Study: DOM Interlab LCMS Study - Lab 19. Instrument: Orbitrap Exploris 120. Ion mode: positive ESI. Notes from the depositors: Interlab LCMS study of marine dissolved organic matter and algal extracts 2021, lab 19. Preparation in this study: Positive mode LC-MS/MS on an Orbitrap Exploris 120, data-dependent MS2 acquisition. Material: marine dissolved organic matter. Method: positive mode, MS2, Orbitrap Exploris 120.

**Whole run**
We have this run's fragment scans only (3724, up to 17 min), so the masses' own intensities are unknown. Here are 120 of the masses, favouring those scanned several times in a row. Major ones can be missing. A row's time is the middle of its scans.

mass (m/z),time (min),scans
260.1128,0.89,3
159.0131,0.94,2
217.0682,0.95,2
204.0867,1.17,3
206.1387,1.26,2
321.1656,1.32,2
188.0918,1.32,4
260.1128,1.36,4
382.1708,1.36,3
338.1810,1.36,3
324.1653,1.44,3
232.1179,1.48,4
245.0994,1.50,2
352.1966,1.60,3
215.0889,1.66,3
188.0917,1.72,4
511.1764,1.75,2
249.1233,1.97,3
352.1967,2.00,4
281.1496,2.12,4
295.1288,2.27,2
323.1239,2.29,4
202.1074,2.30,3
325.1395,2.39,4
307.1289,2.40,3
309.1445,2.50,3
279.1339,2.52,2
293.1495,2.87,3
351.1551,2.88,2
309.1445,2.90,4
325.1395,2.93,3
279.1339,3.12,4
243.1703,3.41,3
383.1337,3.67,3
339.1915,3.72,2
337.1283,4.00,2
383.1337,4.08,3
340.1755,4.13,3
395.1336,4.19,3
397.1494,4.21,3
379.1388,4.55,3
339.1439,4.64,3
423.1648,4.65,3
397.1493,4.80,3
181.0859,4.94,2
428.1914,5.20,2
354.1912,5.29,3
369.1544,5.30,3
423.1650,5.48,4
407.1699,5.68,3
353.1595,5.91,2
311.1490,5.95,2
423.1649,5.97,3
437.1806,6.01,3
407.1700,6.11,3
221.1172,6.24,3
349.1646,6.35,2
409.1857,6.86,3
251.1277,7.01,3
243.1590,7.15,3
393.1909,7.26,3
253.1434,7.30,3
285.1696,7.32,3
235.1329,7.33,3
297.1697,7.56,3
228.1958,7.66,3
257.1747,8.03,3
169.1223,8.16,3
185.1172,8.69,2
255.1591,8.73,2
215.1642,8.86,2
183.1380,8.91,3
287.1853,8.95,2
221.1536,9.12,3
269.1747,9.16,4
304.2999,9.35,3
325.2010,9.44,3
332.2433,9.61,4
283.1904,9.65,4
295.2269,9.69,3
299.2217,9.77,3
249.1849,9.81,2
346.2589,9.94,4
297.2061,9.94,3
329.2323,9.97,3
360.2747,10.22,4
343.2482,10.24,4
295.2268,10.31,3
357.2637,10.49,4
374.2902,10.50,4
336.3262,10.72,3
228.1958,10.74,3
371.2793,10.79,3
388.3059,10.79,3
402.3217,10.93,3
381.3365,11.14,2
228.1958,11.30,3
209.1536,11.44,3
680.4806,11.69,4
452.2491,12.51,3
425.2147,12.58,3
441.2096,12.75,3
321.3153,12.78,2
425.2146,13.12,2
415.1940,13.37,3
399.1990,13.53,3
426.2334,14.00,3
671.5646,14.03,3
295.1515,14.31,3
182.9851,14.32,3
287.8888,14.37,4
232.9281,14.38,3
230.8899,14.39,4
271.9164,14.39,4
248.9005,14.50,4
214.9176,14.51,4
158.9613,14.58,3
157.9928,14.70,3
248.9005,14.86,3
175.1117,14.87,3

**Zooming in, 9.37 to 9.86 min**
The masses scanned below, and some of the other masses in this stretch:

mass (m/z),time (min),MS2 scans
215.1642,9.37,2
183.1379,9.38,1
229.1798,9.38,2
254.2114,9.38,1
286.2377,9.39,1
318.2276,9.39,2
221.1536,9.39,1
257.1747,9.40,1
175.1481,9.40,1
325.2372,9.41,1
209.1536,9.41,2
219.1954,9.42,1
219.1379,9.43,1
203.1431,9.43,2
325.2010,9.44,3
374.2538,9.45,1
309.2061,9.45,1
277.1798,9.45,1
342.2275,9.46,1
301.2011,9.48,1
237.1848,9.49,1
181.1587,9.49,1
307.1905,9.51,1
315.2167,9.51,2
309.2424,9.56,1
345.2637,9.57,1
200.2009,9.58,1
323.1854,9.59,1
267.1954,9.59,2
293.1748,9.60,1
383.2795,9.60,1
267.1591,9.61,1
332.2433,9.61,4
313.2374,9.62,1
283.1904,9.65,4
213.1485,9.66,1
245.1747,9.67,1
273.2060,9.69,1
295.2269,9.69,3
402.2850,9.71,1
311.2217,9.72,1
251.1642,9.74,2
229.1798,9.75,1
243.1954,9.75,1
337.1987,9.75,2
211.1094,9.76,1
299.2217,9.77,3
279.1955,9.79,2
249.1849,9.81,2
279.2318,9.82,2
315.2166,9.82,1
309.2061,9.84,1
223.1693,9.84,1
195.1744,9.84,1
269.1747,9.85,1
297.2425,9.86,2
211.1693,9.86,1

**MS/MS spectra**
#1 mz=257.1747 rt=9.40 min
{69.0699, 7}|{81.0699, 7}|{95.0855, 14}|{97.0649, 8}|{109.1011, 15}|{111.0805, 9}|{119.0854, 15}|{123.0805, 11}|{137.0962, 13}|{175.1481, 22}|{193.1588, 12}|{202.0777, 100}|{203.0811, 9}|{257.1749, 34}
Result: Ion C14H25O4+, likely [M+H]+ of C14H24O4; structure open.
Assigned peaks:
257.1749 precursor
193.1588 C13H21O+ loss of CH2O2 + H2O
175.1481 C13H19+
119.0854 C9H11+
111.0805 C7H11O+ loss of C7H14O3
109.1011 C8H13+ loss of C6H12O4
97.0649 C6H9O+ loss of C8H16O3
95.0855 C7H11+ loss of C7H14O4
81.0699 C6H9+ loss of C8H16O4
69.0699 C5H9+ loss of C9H16O4

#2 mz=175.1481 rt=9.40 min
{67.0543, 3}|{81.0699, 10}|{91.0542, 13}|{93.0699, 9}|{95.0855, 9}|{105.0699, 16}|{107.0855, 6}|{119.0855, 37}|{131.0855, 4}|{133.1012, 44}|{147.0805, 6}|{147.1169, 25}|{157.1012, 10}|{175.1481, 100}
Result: Composition C13H19+; not identified further.
Chance of each structure for C13H20O [M+H-H2O]+:
2,5,5-trimethyl-1,3,6,7-tetrahydronaphthalen-2-ol, CC1(O)CC=C2C(=CCCC2(C)C)C1 (0.12)
CC1=CC2=CC(O)CC(C)(C)C2CC1 (in silico) (0.03)
not listed (0.85)
Assigned peaks:
175.1481 precursor
147.1169 C11H15+ loss of C2H4
133.1012 C10H13+ loss of C3H6
131.0855 C10H11+ loss of C3H8
119.0855 C9H11+ loss of C4H8
107.0855 C8H11+ loss of C5H8
105.0699 C8H9+ loss of C5H10
95.0855 C7H11+ loss of C6H8
93.0699 C7H9+ loss of C6H10
91.0542 C7H7+ loss of C6H12
81.0699 C6H9+ loss of C7H10
67.0543 C5H7+ loss of C8H12

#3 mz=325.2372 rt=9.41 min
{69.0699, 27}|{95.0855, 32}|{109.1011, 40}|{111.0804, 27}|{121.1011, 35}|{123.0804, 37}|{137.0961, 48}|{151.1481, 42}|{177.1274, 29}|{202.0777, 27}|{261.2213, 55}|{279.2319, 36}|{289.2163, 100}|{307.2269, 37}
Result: Composition C19H33O4+; not identified further.
Assigned peaks:
307.2269 C19H31O3+ loss of H2O
289.2163 C19H29O2+ loss of 2 H2O
279.2319 C18H31O2+ loss of CH2O2
261.2213 C18H29O+ loss of CH2O2 + H2O
177.1274 C12H17O+ loss of C7H16O3
151.1481 C11H19+ loss of C8H14O4
111.0804 C7H11O+
109.1011 C8H13+
95.0855 C7H11+
69.0699 C5H9+

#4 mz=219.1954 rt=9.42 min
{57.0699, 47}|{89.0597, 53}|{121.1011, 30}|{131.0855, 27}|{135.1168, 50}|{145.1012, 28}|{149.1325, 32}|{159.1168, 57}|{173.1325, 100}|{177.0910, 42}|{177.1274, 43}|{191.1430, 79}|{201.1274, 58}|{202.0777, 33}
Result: Tentative composition C12H27O3+. This spectrum alone may not be enough to confirm it. Some main peaks are unassigned, so the spectrum may be mixed.

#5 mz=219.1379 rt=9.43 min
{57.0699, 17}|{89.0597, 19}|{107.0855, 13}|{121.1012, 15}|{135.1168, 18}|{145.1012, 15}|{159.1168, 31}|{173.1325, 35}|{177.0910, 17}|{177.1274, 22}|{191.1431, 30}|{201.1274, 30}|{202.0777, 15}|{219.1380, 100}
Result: Composition C14H19O2+; not identified further.
Assigned peaks:
219.1380 precursor
201.1274 C14H17O+ loss of H2O
191.1431 C13H19O+ loss of CO
177.1274 C12H17O+ loss of C2H2O
177.0910 C11H13O2+ loss of C3H6
173.1325 C13H17+ loss of CH2O2
159.1168 C12H15+ loss of C2H4O2
145.1012 C11H13+ loss of C3H6O2
135.1168 C10H15+ loss of C4H4O2
107.0855 C8H11+ loss of C6H8O2
57.0699 C4H9+ loss of C10H10O2

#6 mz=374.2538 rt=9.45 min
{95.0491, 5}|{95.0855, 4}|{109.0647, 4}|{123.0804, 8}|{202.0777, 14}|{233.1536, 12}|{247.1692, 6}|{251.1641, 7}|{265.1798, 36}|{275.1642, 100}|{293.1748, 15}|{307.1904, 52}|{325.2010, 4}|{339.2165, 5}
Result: Ion C19H36NO6+, likely [M+NH4]+ of C19H32O6; structure open.
Assigned peaks:
339.2165 C19H31O5+ loss of H2O + NH3
325.2010 C18H29O5+
307.1904 C18H27O4+
293.1748 C17H25O4+
275.1642 C17H23O3+
265.1798 C16H25O3+
247.1692 C16H23O2+
95.0855 C7H11+
95.0491 C6H7O+

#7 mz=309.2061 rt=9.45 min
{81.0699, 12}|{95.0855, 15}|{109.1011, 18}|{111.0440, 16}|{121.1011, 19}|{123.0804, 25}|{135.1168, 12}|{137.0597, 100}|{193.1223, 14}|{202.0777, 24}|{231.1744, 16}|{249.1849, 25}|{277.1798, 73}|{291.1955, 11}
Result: Composition C18H29O4+; not identified further.
Assigned peaks:
291.1955 C18H27O3+ loss of H2O
277.1798 C17H25O3+ loss of CH4O
249.1849 C16H25O2+ loss of C2H4O2
231.1744 C16H23O+ loss of C2H6O3
193.1223 C12H17O2+ loss of C6H12O2
137.0597 C8H9O2+ loss of C10H20O2
135.1168 C10H15+ loss of C8H14O4
111.0440 C6H7O2+ loss of C12H22O2
109.1011 C8H13+
95.0855 C7H11+
81.0699 C6H9+

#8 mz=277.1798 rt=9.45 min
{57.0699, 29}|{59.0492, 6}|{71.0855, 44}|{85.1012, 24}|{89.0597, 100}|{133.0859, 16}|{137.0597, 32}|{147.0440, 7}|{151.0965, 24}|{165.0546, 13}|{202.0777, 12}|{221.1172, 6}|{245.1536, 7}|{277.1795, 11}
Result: Ion C17H25O3+, likely [M+H]+ of C17H24O3; structure open.
Assigned peaks:
277.1795 precursor
245.1536 C16H21O2+ loss of CH4O
221.1172 C13H17O3+ loss of C4H8
165.0546 C9H9O3+ loss of C8H16
147.0440 C9H7O2+ loss of C8H18O
137.0597 C8H9O2+ loss of C9H16O
85.1012 C6H13+ loss of C11H12O3
71.0855 C5H11+
59.0492 C3H7O+
57.0699 C4H9+

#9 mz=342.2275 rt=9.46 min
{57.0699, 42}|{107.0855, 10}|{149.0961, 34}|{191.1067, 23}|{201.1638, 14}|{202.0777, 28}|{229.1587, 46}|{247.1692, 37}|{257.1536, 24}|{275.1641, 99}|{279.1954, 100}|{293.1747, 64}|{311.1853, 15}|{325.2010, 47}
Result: Ion C18H32NO5+, likely [M+NH4]+ of C18H28O5; structure open.
Assigned peaks:
325.2010 C18H29O5+ loss of NH3
311.1853 C17H27O5+ loss of CH5N
293.1747 C17H25O4+
279.1954 C17H27O3+ loss of CH5NO2
275.1641 C17H23O3+
257.1536 C17H21O2+
247.1692 C16H23O2+
229.1587 C16H21O+
201.1638 C15H21+
149.0961 C10H13O+ loss of C8H19NO4
107.0855 C8H11+
57.0699 C4H9+

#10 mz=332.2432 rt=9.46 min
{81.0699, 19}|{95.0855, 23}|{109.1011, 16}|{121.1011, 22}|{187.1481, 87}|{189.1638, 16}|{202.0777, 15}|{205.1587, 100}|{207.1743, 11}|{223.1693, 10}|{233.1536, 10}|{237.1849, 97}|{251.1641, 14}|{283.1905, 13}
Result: Composition C17H34NO5+; not identified further.
Assigned peaks:
283.1905 C16H27O4+
251.1641 C15H23O3+
237.1849 C15H25O2+
233.1536 C15H21O2+
223.1693 C14H23O2+
207.1743 C14H23O+
205.1587 C14H21O+
189.1638 C14H21+
187.1481 C14H19+
109.1011 C8H13+
95.0855 C7H11+
81.0699 C6H9+

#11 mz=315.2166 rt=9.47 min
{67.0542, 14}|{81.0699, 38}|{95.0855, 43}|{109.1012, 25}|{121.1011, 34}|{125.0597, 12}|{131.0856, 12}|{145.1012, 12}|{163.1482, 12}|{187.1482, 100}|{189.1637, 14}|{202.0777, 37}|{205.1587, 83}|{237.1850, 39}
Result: Ion C17H31O5+, likely [M+H]+ of C17H30O5; structure open.
Assigned peaks:
237.1850 C15H25O2+ loss of C2H6O3
205.1587 C14H21O+
189.1637 C14H21+
187.1482 C14H19+
163.1482 C12H19+ loss of C5H12O5
145.1012 C11H13+
131.0856 C10H11+
125.0597 C7H9O2+ loss of C10H22O3
109.1012 C8H13+
95.0855 C7H11+
81.0699 C6H9+
67.0542 C5H7+

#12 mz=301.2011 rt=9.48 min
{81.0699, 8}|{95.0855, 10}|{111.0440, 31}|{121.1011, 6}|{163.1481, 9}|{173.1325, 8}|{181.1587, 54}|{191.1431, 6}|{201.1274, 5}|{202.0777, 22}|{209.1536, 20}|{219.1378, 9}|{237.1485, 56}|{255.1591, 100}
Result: Ion C16H29O5+, likely [M+H]+ of C16H28O5; structure open.
Assigned peaks:
255.1591 C14H23O4+ loss of C2H6O
237.1485 C14H21O3+
219.1378 C14H19O2+
209.1536 C13H21O2+ loss of C3H8O3
201.1274 C14H17O+
191.1431 C13H19O+
181.1587 C12H21O+ loss of C4H8O4
173.1325 C13H17+
163.1481 C12H19+ loss of C4H10O5
111.0440 C6H7O2+ loss of C10H22O3
95.0855 C7H11+
81.0699 C6H9+

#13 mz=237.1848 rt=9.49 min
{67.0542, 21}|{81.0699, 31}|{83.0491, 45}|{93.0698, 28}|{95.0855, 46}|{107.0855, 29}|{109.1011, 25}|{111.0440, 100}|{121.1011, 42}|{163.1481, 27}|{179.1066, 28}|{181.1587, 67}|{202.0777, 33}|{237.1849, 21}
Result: Composition C15H25O2+; not identified further.
Assigned peaks:
237.1849 precursor
181.1587 C12H21O+ loss of C3H4O
179.1066 C11H15O2+ loss of C4H10
163.1481 C12H19+ loss of C3H6O2
111.0440 C6H7O2+ loss of C9H18
109.1011 C8H13+ loss of C7H12O2
107.0855 C8H11+ loss of C7H14O2
95.0855 C7H11+ loss of C8H14O2
93.0698 C7H9+ loss of C8H16O2
83.0491 C5H7O+ loss of C10H18O
81.0699 C6H9+ loss of C9H16O2
67.0542 C5H7+ loss of C10H18O2

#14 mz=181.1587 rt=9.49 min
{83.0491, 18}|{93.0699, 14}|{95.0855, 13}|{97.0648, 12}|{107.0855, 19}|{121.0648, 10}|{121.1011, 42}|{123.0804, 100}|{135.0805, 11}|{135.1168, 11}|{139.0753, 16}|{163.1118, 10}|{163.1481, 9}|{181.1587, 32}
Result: Composition C12H21O+; not identified further.
Assigned peaks:
181.1587 precursor
163.1481 C12H19+ loss of H2O
135.1168 C10H15+ loss of C2H6O
107.0855 C8H11+ loss of C4H10O
97.0648 C6H9O+ loss of C6H12
95.0855 C7H11+ loss of C5H10O
93.0699 C7H9+ loss of C5H12O
83.0491 C5H7O+ loss of C7H14

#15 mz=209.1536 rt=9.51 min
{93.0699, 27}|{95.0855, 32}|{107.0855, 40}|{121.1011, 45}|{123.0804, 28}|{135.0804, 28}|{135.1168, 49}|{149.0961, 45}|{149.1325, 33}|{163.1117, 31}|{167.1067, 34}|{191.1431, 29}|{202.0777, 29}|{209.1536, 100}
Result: Composition C13H21O2+; not identified further.
Assigned peaks:
209.1536 precursor
191.1431 C13H19O+ loss of H2O
167.1067 C10H15O2+ loss of C3H6
163.1117 C11H15O+ loss of C2H6O
149.1325 C11H17+ loss of C2H4O2
149.0961 C10H13O+ loss of C3H8O
135.1168 C10H15+ loss of C3H6O2
135.0804 C9H11O+ loss of C4H10O
107.0855 C8H11+ loss of C5H10O2
95.0855 C7H11+ loss of C6H10O2
93.0699 C7H9+ loss of C6H12O2

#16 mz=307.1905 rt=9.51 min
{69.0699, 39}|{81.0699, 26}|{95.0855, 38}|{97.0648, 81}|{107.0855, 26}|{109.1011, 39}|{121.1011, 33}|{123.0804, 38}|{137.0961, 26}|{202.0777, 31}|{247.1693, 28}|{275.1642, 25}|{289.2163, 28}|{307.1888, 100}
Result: Composition C18H27O4+; not identified further.
Assigned peaks:
307.1888 precursor
275.1642 C17H23O3+ loss of CH4O
247.1693 C16H23O2+ loss of C2H4O2
109.1011 C8H13+ loss of C10H14O4
107.0855 C8H11+
97.0648 C6H9O+
95.0855 C7H11+
81.0699 C6H9+
69.0699 C5H9+

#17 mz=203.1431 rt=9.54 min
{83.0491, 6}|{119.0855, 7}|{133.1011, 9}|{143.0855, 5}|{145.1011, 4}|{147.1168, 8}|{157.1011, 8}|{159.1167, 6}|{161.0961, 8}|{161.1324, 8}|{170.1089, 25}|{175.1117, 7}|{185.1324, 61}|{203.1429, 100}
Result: Composition C14H19O+; not identified further.
Assigned peaks:
203.1429 precursor
185.1324 C14H17+ loss of H2O
175.1117 C12H15O+ loss of C2H4
170.1089 C13H14+•
161.1324 C12H17+ loss of C2H2O
161.0961 C11H13O+ loss of C3H6
159.1167 C12H15+ loss of C2H4O
157.1011 C12H13+ loss of C2H6O
147.1168 C11H15+ loss of C3H4O
145.1011 C11H13+ loss of C3H6O
143.0855 C11H11+ loss of C3H8O
133.1011 C10H13+ loss of C4H6O
119.0855 C9H11+ loss of C5H8O
83.0491 C5H7O+ loss of C9H12

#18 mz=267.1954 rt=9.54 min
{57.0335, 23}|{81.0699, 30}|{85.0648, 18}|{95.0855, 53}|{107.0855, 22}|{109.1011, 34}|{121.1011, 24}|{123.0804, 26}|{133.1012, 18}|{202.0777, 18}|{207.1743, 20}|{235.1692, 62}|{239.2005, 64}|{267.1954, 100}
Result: Composition C16H27O3+; not identified further.
Assigned peaks:
267.1954 precursor
239.2005 C15H27O2+ loss of CO
235.1692 C15H23O2+ loss of CH4O
207.1743 C14H23O+ loss of C2H4O2
133.1012 C10H13+ loss of C6H14O3
109.1011 C8H13+ loss of C8H14O3
107.0855 C8H11+ loss of C8H16O3
95.0855 C7H11+ loss of C9H16O3
85.0648 C5H9O+ loss of C11H18O2
81.0699 C6H9+ loss of C10H18O3
57.0335 C3H5O+

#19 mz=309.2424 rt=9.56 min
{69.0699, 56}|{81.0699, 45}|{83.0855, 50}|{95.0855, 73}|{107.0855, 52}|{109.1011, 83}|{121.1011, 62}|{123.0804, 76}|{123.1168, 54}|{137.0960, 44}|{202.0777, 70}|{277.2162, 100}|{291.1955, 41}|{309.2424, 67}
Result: Composition C19H33O3+; not identified further.
Assigned peaks:
309.2424 precursor
277.2162 C18H29O2+ loss of CH4O
123.1168 C9H15+ loss of C10H18O3
109.1011 C8H13+
107.0855 C8H11+
95.0855 C7H11+
83.0855 C6H11+
81.0699 C6H9+
69.0699 C5H9+

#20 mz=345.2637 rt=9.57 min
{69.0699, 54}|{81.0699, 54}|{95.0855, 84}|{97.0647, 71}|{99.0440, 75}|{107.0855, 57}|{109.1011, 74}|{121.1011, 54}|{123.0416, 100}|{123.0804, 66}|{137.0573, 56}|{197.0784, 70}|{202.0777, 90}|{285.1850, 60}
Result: Ion C19H37O5+, likely [M+H]+ of C19H36O5; structure open.
Assigned peaks:
109.1011 C8H13+
107.0855 C8H11+
99.0440 C5H7O2+
97.0647 C6H9O+
95.0855 C7H11+
81.0699 C6H9+
69.0699 C5H9+

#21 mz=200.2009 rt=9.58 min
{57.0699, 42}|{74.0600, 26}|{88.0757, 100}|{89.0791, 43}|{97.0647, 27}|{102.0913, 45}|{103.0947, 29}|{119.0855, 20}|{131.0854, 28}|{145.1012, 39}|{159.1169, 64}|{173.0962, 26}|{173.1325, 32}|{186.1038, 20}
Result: Ion C12H26NO+, likely [M+H]+ of C12H25NO; structure open. Some main peaks are unassigned, so the spectrum may be mixed.

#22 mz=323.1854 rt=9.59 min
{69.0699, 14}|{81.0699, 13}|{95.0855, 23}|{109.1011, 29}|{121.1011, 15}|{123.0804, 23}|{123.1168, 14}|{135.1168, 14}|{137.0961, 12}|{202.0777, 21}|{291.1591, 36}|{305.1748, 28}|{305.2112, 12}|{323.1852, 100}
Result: Tentative composition C18H27O5+.
Assigned peaks:
323.1852 precursor
305.1748 C18H25O4+ loss of H2O
291.1591 C17H23O4+ loss of CH4O
135.1168 C10H15+ loss of C8H12O5
123.1168 C9H15+
109.1011 C8H13+
95.0855 C7H11+
81.0699 C6H9+
69.0699 C5H9+

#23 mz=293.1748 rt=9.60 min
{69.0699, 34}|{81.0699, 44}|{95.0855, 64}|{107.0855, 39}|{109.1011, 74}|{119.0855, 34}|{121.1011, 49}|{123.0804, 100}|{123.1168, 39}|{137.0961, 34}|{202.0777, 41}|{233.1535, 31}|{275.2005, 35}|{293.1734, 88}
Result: Ion C17H25O4+, likely [M+H]+ of C17H24O4; structure open.
Assigned peaks:
293.1734 precursor
233.1535 C15H21O2+ loss of C2H4O2
123.1168 C9H15+ loss of C8H10O4
119.0855 C9H11+ loss of C8H14O4
109.1011 C8H13+ loss of C9H12O4
107.0855 C8H11+ loss of C9H14O4
95.0855 C7H11+ loss of C10H14O4
81.0699 C6H9+
69.0699 C5H9+

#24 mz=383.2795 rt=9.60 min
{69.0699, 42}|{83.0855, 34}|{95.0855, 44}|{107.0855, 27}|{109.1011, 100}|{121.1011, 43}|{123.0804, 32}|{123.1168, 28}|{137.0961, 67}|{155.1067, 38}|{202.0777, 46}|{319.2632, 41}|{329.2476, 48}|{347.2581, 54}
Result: Composition C22H39O5+; not identified further.
Assigned peaks:
347.2581 C22H35O3+ loss of 2 H2O
329.2476 C22H33O2+ loss of 3 H2O
319.2632 C21H35O2+ loss of CH2O2 + H2O
155.1067 C9H15O2+
123.1168 C9H15+
109.1011 C8H13+
107.0855 C8H11+
95.0855 C7H11+
83.0855 C6H11+
69.0699 C5H9+

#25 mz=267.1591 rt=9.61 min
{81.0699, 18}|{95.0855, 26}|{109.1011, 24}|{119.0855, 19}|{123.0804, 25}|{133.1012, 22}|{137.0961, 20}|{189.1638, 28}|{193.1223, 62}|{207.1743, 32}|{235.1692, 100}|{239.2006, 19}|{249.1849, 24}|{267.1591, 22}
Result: Ion C15H23O4+, likely [M+H]+ of C15H22O4; structure open.
Assigned peaks:
267.1591 precursor
193.1223 C12H17O2+ loss of C3H6O2
189.1638 C14H21+ loss of CH2O4
133.1012 C10H13+ loss of C5H10O4
119.0855 C9H11+ loss of C6H12O4
109.1011 C8H13+ loss of C7H10O4
95.0855 C7H11+ loss of C8H12O4
81.0699 C6H9+ loss of C9H14O4

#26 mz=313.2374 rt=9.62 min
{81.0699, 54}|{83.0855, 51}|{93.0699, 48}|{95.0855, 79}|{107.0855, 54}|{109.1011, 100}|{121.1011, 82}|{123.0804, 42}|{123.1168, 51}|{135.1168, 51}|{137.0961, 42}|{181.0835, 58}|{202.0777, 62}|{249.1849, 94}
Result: Ion C18H33O4+, likely [M+H]+ of C18H32O4; structure open.
Chance of each structure for C18H32O4 [M+H]+:
dimethyl (E)-hexadec-7-enedioate, COC(=O)CCCCCC=CCCCCCCCC(=O)OC (0.35)
not listed (0.65)
Assigned peaks:
249.1849 C16H25O2+
135.1168 C10H15+ loss of C8H18O4
123.1168 C9H15+ loss of C9H18O4
109.1011 C8H13+
107.0855 C8H11+
95.0855 C7H11+
93.0699 C7H9+
83.0855 C6H11+
81.0699 C6H9+

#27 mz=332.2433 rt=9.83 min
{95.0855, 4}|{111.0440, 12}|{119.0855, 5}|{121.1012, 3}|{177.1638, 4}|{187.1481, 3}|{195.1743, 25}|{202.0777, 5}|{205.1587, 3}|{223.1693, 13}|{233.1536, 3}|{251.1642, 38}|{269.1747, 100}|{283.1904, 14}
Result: Ion C17H34NO5+, likely [M+NH4]+ of C17H30O5; structure open.
Assigned peaks:
283.1904 C16H27O4+
269.1747 C15H25O4+
251.1642 C15H23O3+
223.1693 C14H23O2+
195.1743 C13H23O+ loss of C4H11NO4
119.0855 C9H11+
111.0440 C6H7O2+

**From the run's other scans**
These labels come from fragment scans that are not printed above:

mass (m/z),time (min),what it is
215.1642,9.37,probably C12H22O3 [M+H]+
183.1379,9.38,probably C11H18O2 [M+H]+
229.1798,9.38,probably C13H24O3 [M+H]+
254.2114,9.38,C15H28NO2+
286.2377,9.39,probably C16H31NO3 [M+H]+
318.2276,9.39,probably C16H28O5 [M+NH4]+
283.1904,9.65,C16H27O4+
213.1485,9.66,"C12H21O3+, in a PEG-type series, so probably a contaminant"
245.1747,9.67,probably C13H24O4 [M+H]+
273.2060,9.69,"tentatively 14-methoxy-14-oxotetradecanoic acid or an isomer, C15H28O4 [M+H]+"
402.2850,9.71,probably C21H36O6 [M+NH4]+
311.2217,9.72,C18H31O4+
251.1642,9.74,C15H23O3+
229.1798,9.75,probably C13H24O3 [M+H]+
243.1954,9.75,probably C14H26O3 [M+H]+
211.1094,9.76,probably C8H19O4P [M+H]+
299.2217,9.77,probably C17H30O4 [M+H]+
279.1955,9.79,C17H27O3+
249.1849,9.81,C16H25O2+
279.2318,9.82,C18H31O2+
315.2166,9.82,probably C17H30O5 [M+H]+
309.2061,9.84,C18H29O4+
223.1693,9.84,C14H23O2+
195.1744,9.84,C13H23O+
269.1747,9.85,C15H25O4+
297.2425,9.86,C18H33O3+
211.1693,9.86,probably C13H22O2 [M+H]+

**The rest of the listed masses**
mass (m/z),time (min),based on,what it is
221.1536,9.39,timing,"probably [M+H-2H2O]+ of the molecule that gives 257.1747 (C14H24O4), in a PEG-type series, so probably a contaminant"
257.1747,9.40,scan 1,"probably C14H24O4 [M+H]+, in a PEG-type series, so probably a contaminant"
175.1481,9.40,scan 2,C13H19+
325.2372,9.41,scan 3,C19H33O4+
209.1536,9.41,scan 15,C13H21O2+
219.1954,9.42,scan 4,tentatively C12H27O3+ (the spectrum may be mixed)
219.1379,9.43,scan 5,C14H19O2+
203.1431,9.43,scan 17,C14H19O+
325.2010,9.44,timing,probably [M+H]+ of the molecule that gives 342.2275 (C18H28O5)
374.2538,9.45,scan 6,probably C19H32O6 [M+NH4]+
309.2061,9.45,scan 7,C18H29O4+
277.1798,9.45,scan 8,probably C17H24O3 [M+H]+
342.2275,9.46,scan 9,probably C18H28O5 [M+NH4]+
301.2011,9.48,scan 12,"probably C16H28O5 [M+H]+, in a PEG-type series, so probably a contaminant"
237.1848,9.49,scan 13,C15H25O2+
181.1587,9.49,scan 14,C12H21O+
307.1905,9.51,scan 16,C18H27O4+
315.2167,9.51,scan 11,probably C17H30O5 [M+H]+
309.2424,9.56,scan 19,C19H33O3+
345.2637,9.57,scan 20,probably C19H36O5 [M+H]+
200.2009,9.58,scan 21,probably C12H25NO [M+H]+ (the spectrum may be mixed)
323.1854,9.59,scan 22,tentatively C18H27O5+
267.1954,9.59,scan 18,C16H27O3+
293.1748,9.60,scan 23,probably C17H24O4 [M+H]+
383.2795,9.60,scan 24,C22H39O5+
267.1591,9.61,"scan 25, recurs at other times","probably C15H22O4 [M+H]+ (perhaps background, or a peak's tail)"
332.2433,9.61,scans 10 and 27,probably C17H30O5 [M+NH4]+
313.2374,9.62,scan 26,probably C18H32O4 [M+H]+
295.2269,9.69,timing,probably [M+H-H2O]+ of the molecule that gives 313.2374 (C18H32O4)
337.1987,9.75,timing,probably [M+Na]+ of the molecule that gives 315.2166 (C17H30O5)

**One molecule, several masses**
- At 9.40 min, 2 masses probably come from one molecule, C14H24O4, in a PEG-type series, so probably a contaminant: 257.1747 [M+H]+ and 221.1536 [M+H-2H2O]+.
- At 9.46 min, 2 masses probably come from one molecule, C18H28O5: 342.2275 [M+NH4]+ and 325.2010 [M+H]+.
- At 9.62 min, 2 masses probably come from one molecule, C18H32O4: 313.2374 [M+H]+ and 295.2269 [M+H-H2O]+.
- At 9.82 min, 2 masses probably come from one molecule, C17H30O5: 315.2166 [M+H]+ and 337.1987 [M+Na]+.